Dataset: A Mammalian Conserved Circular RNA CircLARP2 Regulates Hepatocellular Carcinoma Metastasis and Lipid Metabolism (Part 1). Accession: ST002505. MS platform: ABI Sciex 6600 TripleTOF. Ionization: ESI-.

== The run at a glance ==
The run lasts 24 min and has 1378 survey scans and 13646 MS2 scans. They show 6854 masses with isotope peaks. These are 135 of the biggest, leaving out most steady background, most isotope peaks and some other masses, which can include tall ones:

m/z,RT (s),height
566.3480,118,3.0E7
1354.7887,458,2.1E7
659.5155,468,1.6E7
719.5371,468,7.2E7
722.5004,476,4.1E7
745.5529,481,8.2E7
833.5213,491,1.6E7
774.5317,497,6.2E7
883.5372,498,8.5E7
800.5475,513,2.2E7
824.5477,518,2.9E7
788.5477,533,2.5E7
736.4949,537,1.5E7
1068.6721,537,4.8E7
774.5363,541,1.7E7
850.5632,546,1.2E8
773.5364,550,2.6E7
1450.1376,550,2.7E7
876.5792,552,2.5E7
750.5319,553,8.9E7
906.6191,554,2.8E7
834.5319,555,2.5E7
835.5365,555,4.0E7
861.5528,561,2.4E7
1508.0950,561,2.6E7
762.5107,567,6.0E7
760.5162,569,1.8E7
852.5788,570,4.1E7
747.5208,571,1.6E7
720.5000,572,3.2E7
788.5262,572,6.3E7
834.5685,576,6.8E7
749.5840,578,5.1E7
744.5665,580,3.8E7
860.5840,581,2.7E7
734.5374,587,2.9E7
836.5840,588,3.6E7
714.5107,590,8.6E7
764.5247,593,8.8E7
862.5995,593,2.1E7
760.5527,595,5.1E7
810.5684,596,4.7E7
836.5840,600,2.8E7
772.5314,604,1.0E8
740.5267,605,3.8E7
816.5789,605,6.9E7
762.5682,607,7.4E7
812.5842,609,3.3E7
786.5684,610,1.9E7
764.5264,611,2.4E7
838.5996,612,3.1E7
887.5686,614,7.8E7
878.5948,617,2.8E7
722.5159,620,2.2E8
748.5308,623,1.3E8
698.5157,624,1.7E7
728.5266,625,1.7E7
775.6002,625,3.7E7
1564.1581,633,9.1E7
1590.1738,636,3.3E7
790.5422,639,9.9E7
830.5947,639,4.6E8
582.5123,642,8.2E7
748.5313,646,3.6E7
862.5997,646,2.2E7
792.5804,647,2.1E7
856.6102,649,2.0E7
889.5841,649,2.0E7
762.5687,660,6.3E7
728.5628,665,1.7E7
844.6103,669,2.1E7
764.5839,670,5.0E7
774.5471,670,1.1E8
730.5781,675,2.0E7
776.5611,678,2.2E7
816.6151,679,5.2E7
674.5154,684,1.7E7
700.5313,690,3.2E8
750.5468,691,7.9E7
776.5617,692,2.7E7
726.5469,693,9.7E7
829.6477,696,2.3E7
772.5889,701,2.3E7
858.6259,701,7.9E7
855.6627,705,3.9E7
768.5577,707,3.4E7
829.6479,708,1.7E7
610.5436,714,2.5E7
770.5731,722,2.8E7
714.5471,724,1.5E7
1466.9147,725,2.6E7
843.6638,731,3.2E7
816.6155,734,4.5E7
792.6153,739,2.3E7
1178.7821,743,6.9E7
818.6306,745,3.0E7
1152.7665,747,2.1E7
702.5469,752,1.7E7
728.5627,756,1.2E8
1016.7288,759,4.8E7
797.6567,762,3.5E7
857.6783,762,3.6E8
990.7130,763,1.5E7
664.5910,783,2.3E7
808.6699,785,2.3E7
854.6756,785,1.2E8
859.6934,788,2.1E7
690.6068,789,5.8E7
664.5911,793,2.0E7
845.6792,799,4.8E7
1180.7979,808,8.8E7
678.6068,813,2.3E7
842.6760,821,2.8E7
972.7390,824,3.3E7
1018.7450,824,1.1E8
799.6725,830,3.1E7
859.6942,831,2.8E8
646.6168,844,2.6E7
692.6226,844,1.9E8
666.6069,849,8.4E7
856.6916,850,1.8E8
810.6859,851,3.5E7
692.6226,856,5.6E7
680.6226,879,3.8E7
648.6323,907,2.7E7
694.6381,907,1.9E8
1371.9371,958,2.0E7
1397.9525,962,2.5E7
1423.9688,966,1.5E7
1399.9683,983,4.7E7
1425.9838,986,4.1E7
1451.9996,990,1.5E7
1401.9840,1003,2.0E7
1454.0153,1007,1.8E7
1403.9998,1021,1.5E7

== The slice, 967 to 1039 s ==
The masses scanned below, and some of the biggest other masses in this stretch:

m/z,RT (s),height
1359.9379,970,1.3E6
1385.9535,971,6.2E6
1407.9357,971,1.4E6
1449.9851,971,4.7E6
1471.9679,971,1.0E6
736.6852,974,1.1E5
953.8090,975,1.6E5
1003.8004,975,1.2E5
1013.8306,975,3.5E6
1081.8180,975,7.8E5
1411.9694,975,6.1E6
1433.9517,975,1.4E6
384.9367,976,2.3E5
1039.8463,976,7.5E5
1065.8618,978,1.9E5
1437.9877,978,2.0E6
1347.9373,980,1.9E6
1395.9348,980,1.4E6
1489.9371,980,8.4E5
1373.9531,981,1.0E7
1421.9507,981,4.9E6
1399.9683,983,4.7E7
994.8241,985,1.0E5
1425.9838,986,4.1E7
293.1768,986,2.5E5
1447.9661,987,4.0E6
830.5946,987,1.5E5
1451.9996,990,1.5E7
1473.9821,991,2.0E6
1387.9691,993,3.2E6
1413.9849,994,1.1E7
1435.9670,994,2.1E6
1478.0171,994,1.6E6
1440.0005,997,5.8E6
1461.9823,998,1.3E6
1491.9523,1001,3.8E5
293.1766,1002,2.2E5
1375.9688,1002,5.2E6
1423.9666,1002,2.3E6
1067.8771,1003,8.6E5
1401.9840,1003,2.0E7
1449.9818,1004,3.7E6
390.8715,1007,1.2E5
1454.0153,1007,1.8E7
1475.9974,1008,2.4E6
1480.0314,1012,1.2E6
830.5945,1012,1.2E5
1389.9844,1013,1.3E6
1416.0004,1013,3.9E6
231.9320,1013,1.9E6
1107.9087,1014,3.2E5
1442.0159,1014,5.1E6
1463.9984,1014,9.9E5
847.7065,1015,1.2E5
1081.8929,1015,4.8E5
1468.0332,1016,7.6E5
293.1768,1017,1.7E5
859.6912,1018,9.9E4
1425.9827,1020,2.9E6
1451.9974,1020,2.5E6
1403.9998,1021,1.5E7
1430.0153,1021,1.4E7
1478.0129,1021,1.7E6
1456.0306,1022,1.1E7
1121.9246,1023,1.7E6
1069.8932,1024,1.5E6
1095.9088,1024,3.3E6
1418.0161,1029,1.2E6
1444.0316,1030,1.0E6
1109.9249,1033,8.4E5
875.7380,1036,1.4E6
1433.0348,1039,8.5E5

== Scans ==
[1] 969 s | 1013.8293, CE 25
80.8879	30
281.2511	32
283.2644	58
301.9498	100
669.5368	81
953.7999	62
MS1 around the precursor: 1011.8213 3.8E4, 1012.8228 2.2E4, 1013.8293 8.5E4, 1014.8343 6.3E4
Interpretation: Best ion formula, uncertain: C58H114N2O9P-. Class: Sphingolipids. This scan alone may not settle the call.
Peak formulas, by exact mass:
953.7999: C57H110O8P- (loss of CH4N2O)
669.5368: C38H74N2O5P-
283.2644: C18H35O2-

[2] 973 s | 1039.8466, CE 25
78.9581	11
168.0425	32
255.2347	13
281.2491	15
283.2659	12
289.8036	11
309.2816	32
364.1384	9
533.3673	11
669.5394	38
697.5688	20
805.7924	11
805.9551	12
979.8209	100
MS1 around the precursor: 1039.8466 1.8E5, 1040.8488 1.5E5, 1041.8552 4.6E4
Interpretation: Best ion formula, uncertain: C60H116N2O9P-.

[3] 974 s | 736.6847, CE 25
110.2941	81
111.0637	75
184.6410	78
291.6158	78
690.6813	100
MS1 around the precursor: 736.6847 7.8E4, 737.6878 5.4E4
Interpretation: Best ion formula, uncertain: C46H90NO5-. This scan alone may not settle the call. Some main peaks are unassigned, so the spectrum may be mixed.

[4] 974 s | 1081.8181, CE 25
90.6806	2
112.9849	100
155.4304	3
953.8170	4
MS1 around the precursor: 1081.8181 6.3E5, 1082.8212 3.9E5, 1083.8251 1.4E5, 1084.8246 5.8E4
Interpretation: Appears at about the same time as scan 1, and together they fit one molecule, C57H113N2O7P, as [M+HCOO]- there and [M+HCOO+HCOONa]- here. That would make the ion C59H115N2NaO11P-.

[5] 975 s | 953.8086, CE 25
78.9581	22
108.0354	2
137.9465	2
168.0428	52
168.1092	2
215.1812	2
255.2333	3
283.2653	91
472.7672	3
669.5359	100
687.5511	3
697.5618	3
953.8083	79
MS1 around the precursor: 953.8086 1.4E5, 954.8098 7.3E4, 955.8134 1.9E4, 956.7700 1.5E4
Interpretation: Best ion formula, uncertain: C56H110N2O7P-. Another ion of the same compound would help confirm this.
Peak formulas, by exact mass:
953.8083: precursor
669.5359: C38H74N2O5P-
283.2653: C18H35O2-
168.0428: C4H11NO4P-

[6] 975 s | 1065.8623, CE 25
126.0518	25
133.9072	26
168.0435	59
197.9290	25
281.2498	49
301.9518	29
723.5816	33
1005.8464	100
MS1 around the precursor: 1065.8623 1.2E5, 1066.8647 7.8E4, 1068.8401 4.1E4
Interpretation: Composition C62H118N2O9P-; not identified further. This scan alone may not settle the call.

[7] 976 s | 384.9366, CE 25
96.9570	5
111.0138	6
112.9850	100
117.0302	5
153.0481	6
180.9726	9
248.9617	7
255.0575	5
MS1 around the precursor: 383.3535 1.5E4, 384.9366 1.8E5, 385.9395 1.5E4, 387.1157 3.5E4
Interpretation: Reads as salt cluster ion (C6O6F9Na2-).

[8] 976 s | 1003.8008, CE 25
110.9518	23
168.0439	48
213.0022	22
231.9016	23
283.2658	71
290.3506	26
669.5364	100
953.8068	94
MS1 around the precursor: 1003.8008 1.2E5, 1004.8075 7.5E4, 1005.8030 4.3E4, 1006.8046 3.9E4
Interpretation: Comes out with scan 1, and the two masses fit one molecule, C57H113N2O7P, as [M+HCOO]- there and [M+Cl]- here. Going by this scan only: Best ion formula, uncertain: C64H107O8-. This scan alone may not settle the call.

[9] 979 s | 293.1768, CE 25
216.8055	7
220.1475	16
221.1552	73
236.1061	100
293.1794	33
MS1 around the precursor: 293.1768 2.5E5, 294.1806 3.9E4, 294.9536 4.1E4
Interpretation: Likely formula C17H26O4 ([M-H]-, ion C17H25O4-).
Structure candidates for C17H26O4 [M-H]-, most likely first:
CC(C)(C)C1=CC(O)(CCC(=O)O)C=C(C(C)(C)C)C1=O: 19%
CCOC(=O)C1=CC(O)(C(C)(C)C)C(=O)C(C(C)(C)C)=C1: 4%
(3,5-ditert-butyl-4-hydroxyphenyl) 3-hydroxypropanoate, CC(C)(C)c1cc(OC(=O)CCO)cc(C(C)(C)C)c1O: 4%
not listed: 73%
Peak formulas, by exact mass:
293.1794: precursor
236.1061: C13H16O4-•
221.1552: C14H21O2- (loss of C3H4O2)
220.1475: C14H20O2-•

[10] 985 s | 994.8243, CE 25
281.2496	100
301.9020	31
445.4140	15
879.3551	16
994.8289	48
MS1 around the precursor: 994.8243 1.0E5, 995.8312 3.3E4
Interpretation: Best ion formula, uncertain: C59H113NO8P-.
Peak formulas, by exact mass:
994.8289: precursor
281.2496: C18H33O2-

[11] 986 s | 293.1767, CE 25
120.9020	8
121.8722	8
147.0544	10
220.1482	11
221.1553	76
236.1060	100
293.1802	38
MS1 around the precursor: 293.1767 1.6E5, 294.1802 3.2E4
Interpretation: Composition C17H25O4-; not identified further.
Peak formulas, by exact mass:
293.1802: precursor
236.1060: C13H16O4-•
221.1553: C14H21O2- (loss of C3H4O2)
220.1482: C14H20O2-•

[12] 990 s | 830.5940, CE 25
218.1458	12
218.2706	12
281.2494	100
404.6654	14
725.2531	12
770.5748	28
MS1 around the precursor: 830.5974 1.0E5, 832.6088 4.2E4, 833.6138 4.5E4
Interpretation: phosphatidylcholine; PC 18:1_18:1; C44H84NO8P; [M+HCOO]-.
Peak formulas, by exact mass:
770.5748: C43H81NO8P- (loss of C2H4O2)
281.2494: C18H33O2-

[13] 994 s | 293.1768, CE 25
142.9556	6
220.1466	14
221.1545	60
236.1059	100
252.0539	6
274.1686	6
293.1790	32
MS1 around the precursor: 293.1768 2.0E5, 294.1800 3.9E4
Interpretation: Likely formula C17H26O4 ([M-H]-, ion C17H25O4-).
Structure candidates for C17H26O4 [M-H]-, most likely first:
CC(C)(C)C1=CC(O)(CCC(=O)O)C=C(C(C)(C)C)C1=O: 18%
CCOC(=O)C1=CC(O)(C(C)(C)C)C(=O)C(C(C)(C)C)=C1: 4%
(3,5-ditert-butyl-4-hydroxyphenyl) 3-hydroxypropanoate, CC(C)(C)c1cc(OC(=O)CCO)cc(C(C)(C)C)c1O: 4%
not listed: 74%
Peak formulas, by exact mass:
293.1790: precursor
236.1059: C13H16O4-•
221.1545: C14H21O2- (loss of C3H4O2)
220.1466: C14H20O2-•

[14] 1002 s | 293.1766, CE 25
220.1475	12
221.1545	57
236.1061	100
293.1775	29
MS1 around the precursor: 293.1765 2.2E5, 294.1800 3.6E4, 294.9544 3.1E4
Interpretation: Likely formula C17H26O4 ([M-H]-, ion C17H25O4-).
Structure candidates for C17H26O4 [M-H]-, most likely first:
CC(C)(C)C1=CC(O)(CCC(=O)O)C=C(C(C)(C)C)C1=O: 19%
CCOC(=O)C1=CC(O)(C(C)(C)C)C(=O)C(C(C)(C)C)=C1: 4%
(3,5-ditert-butyl-4-hydroxyphenyl) 3-hydroxypropanoate, CC(C)(C)c1cc(OC(=O)CCO)cc(C(C)(C)C)c1O: 4%
not listed: 73%
Peak formulas, by exact mass:
293.1775: precursor
236.1061: C13H16O4-•
221.1545: C14H21O2- (loss of C3H4O2)
220.1475: C14H20O2-•

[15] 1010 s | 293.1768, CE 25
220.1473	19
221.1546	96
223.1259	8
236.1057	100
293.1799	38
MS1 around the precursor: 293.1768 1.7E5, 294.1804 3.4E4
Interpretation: Likely formula C17H26O4 ([M-H]-, ion C17H25O4-).
Structure candidates for C17H26O4 [M-H]-, most likely first:
CC(C)(C)C1=CC(O)(CCC(=O)O)C=C(C(C)(C)C)C1=O: 19%
CCOC(=O)C1=CC(O)(C(C)(C)C)C(=O)C(C(C)(C)C)=C1: 4%
(3,5-ditert-butyl-4-hydroxyphenyl) 3-hydroxypropanoate, CC(C)(C)c1cc(OC(=O)CCO)cc(C(C)(C)C)c1O: 4%
not listed: 73%
Peak formulas, by exact mass:
293.1799: precursor
236.1057: C13H16O4-•
221.1546: C14H21O2- (loss of C3H4O2)
220.1473: C14H20O2-•

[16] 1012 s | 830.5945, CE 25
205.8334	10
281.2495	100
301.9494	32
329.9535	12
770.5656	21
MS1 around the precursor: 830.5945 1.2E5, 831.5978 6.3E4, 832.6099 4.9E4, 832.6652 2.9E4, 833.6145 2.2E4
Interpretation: Probably PC 36:2, C44H84NO8P, as [M+HCOO]-.
Peak formulas, by exact mass:
281.2495: C18H33O2-

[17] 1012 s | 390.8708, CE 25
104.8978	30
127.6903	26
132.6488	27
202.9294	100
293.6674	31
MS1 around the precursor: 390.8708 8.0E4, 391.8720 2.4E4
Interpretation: Likely inorganic or metal-containing ion. This scan alone may not settle the call.

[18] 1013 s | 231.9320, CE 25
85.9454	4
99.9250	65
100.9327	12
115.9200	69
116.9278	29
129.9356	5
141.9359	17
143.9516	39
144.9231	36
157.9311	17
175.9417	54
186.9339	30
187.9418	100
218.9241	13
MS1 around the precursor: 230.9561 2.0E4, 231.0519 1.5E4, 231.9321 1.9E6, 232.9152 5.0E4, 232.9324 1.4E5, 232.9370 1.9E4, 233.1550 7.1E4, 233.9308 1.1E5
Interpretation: Likely inorganic or metal-containing ion.

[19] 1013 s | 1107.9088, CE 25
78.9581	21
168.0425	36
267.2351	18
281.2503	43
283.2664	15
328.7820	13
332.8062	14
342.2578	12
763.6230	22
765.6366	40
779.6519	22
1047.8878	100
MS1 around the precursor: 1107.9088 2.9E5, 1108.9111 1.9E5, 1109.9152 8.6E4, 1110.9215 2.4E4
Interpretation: Best ion formula, uncertain: C65H124N2O9P-.
Peak formulas, by exact mass:
1047.8878: C63H120N2O7P- (loss of C2H4O2)
281.2503: C18H33O2-
168.0425: C8H8O4-•

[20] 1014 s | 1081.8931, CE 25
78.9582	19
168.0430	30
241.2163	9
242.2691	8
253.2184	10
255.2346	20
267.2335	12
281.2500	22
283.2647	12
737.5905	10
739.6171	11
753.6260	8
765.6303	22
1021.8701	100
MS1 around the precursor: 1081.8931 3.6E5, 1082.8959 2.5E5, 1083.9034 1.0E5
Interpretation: Likely formula C62H121N2O7P ([M+HCOO]-, ion C63H122N2O9P-). Class: Sphingolipids.
Structure candidates for C62H121N2O7P [M+HCOO]-, most likely first:
CCCCCCCCC=CCCCCCCCCCCCCCC(=O)NC(COP(=O)([O-])OCC[N+](C)(C)C)C(C=CCCCCCCCCCCCC)OC(=O)CCCCCCCCCCCCCCC: 17%
not listed: 83%
Peak formulas, by exact mass:
1021.8701: C61H118N2O7P- (loss of C2H4O2)
765.6303: C45H86N2O5P-
283.2647: C18H35O2-
281.2500: C18H33O2-
267.2335: C17H31O2-
255.2346: C16H31O2-
253.2184: C16H29O2-
168.0430: C4H11NO4P-

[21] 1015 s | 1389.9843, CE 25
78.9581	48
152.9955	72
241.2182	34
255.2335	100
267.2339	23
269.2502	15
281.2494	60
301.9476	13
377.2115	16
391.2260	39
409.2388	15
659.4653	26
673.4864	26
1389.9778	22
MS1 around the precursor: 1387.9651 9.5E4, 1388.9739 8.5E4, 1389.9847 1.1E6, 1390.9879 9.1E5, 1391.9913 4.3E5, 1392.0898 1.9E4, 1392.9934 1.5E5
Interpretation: A weak lead: CL 67:2, C76H144O17P2, [M-H]-.
Peak formulas, by exact mass:
1389.9778: precursor
409.2388: C26H33O4-
391.2260: C19H36O6P-
377.2115: C18H34O6P-
281.2494: C18H33O2-
269.2502: C17H33O2-
267.2339: C17H31O2-
255.2335: C16H31O2-
241.2182: C15H29O2-
152.9955: C3H6O5P-

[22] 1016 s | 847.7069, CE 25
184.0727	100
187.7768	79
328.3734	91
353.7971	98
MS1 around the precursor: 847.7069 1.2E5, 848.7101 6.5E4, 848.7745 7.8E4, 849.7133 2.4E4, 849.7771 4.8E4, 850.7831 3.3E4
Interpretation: Best ion formula, uncertain: C52H95O8-. This scan alone may not settle the call. Some main peaks are unassigned, so the spectrum may be mixed.

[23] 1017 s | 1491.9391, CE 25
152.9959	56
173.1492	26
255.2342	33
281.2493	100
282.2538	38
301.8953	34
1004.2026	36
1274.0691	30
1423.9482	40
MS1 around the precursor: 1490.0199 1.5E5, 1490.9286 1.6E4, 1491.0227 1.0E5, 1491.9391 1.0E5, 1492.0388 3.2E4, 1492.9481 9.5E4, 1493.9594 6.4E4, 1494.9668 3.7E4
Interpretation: Best ion formula, uncertain: C85H137O17P2-.
Peak formulas, by exact mass:
281.2493: C18H33O2-
255.2342: C16H31O2-
152.9959: C3H6O5P-

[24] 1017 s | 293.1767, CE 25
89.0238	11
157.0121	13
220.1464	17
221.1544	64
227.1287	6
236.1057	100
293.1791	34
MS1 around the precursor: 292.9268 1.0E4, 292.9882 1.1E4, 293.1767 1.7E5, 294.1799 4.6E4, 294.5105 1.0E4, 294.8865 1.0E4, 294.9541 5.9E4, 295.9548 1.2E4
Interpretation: Likely formula C17H26O4 ([M-H]-, ion C17H25O4-).
Peak formulas, by exact mass:
293.1791: precursor
236.1057: C13H16O4-•
227.1287: C12H19O4- (loss of C5H6)
221.1544: C14H21O2- (loss of C3H4O2)
89.0238: C3H5O3-

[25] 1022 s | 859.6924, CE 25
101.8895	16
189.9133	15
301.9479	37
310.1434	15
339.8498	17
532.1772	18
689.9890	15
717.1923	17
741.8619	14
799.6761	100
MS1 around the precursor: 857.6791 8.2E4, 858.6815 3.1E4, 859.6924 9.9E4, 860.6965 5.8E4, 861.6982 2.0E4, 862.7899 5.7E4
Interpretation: Composition C48H96N2O8P-; not identified further. This scan alone may not settle the call. Some main peaks are unassigned, so the spectrum may be mixed.

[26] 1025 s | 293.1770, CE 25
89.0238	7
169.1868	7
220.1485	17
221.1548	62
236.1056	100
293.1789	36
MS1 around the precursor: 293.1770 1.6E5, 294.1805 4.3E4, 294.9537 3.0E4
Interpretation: Likely formula C17H26O4 ([M-H]-, ion C17H25O4-).
Structure candidates for C17H26O4 [M-H]-, most likely first:
CC(C)(C)C1=CC(O)(CCC(=O)O)C=C(C(C)(C)C)C1=O: 18%
CCOC(=O)C1=CC(O)(C(C)(C)C)C(=O)C(C(C)(C)C)=C1: 4%
(3,5-ditert-butyl-4-hydroxyphenyl) 3-hydroxypropanoate, CC(C)(C)c1cc(OC(=O)CCO)cc(C(C)(C)C)c1O: 4%
not listed: 74%
Peak formulas, by exact mass:
293.1789: precursor
236.1056: C13H16O4-•
221.1548: C14H21O2- (loss of C3H4O2)
220.1485: C14H20O2-•
89.0238: C3H5O3-

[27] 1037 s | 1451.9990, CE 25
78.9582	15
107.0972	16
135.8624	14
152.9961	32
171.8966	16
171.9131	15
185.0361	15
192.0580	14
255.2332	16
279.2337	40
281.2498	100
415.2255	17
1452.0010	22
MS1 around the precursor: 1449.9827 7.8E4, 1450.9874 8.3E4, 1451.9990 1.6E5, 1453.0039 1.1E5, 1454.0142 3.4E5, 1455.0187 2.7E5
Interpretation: Best ion formula, uncertain: C81H145O17P2-. Class: Glycerophospholipids.
Peak formulas, by exact mass:
1452.0010: precursor
281.2498: C18H33O2-
279.2337: C18H31O2-
255.2332: C16H31O2-
192.0580: C14H8O-•
152.9961: C3H6O5P-

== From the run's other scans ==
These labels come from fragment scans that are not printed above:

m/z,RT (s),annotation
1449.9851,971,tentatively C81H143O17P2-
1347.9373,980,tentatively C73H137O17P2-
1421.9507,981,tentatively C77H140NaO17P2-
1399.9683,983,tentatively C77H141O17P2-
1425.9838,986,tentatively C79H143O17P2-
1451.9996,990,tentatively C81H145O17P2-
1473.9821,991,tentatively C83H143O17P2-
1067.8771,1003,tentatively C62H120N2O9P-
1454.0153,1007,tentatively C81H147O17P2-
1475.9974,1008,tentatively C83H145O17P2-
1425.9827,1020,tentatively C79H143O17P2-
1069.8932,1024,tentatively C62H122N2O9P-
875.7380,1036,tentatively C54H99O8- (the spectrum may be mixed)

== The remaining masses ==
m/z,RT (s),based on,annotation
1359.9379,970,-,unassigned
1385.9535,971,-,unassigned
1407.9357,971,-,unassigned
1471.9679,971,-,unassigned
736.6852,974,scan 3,tentatively C46H90NO5- (the spectrum may be mixed)
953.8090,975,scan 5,tentatively C56H110N2O7P-
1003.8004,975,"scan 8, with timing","tentatively C64H107O8-, though it may just be [M+Cl]- of the molecule that gives 1013.8306 (tentatively C57H113N2O7P)"
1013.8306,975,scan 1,"tentatively C58H114N2O9P-, which with 1081.8180 fits [M+HCOO]- of C57H113N2O7P"
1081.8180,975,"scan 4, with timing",probably [M+HCOO+HCOONa]- of the molecule that gives 1013.8306 (tentatively C57H113N2O7P)
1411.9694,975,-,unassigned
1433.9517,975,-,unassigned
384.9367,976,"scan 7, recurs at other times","probably a salt cluster ion (perhaps background, or a peak's tail)"
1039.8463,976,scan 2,tentatively C60H116N2O9P-
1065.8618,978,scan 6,probably C62H118N2O9P-
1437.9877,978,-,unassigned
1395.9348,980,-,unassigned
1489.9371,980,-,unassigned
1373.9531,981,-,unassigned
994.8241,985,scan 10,tentatively C59H113NO8P-
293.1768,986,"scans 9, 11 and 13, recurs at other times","probably C17H26O4 [M-H]- (perhaps background, or a peak's tail)"
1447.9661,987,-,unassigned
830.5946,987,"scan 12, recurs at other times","PC 18:1_18:1, C44H84NO8P [M+HCOO]- (perhaps background, or a peak's tail)"
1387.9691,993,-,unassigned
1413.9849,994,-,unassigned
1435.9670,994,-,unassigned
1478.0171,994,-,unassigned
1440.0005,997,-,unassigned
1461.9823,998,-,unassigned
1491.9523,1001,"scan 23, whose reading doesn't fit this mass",unassigned
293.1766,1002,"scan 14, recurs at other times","probably C17H26O4 [M-H]- (perhaps background, or a peak's tail)"
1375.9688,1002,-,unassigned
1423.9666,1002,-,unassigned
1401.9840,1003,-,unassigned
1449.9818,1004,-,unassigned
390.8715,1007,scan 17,probably an inorganic or metal-containing ion
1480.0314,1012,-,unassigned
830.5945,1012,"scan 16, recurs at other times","likely PC 36:2, C44H84NO8P [M+HCOO]- (perhaps background, or a peak's tail)"
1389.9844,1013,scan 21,"tentatively CL 67:2, C76H144O17P2 [M-H]-"
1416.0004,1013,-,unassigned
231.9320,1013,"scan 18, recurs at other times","probably an inorganic or metal-containing ion (perhaps background, or a peak's tail)"
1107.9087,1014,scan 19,tentatively C65H124N2O9P-
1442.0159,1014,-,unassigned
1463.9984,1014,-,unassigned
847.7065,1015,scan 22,tentatively C52H95O8- (the spectrum may be mixed)
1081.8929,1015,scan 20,probably C62H121N2O7P [M+HCOO]-
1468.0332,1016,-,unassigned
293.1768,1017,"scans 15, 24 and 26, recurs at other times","probably C17H26O4 [M-H]- (perhaps background, or a peak's tail)"
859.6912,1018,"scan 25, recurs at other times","probably C48H96N2O8P- (the spectrum may be mixed) (perhaps background, or a peak's tail)"
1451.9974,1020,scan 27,tentatively C81H145O17P2-
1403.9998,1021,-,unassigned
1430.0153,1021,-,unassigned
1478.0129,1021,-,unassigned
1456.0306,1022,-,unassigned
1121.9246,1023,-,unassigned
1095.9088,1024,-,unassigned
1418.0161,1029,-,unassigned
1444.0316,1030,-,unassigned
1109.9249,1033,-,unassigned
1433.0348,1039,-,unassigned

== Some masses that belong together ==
- At 975 s, 2 masses probably come from one molecule, C57H113N2O7P: 1013.8306 [M+HCOO]- and 1081.8180 [M+HCOO+HCOONa]-.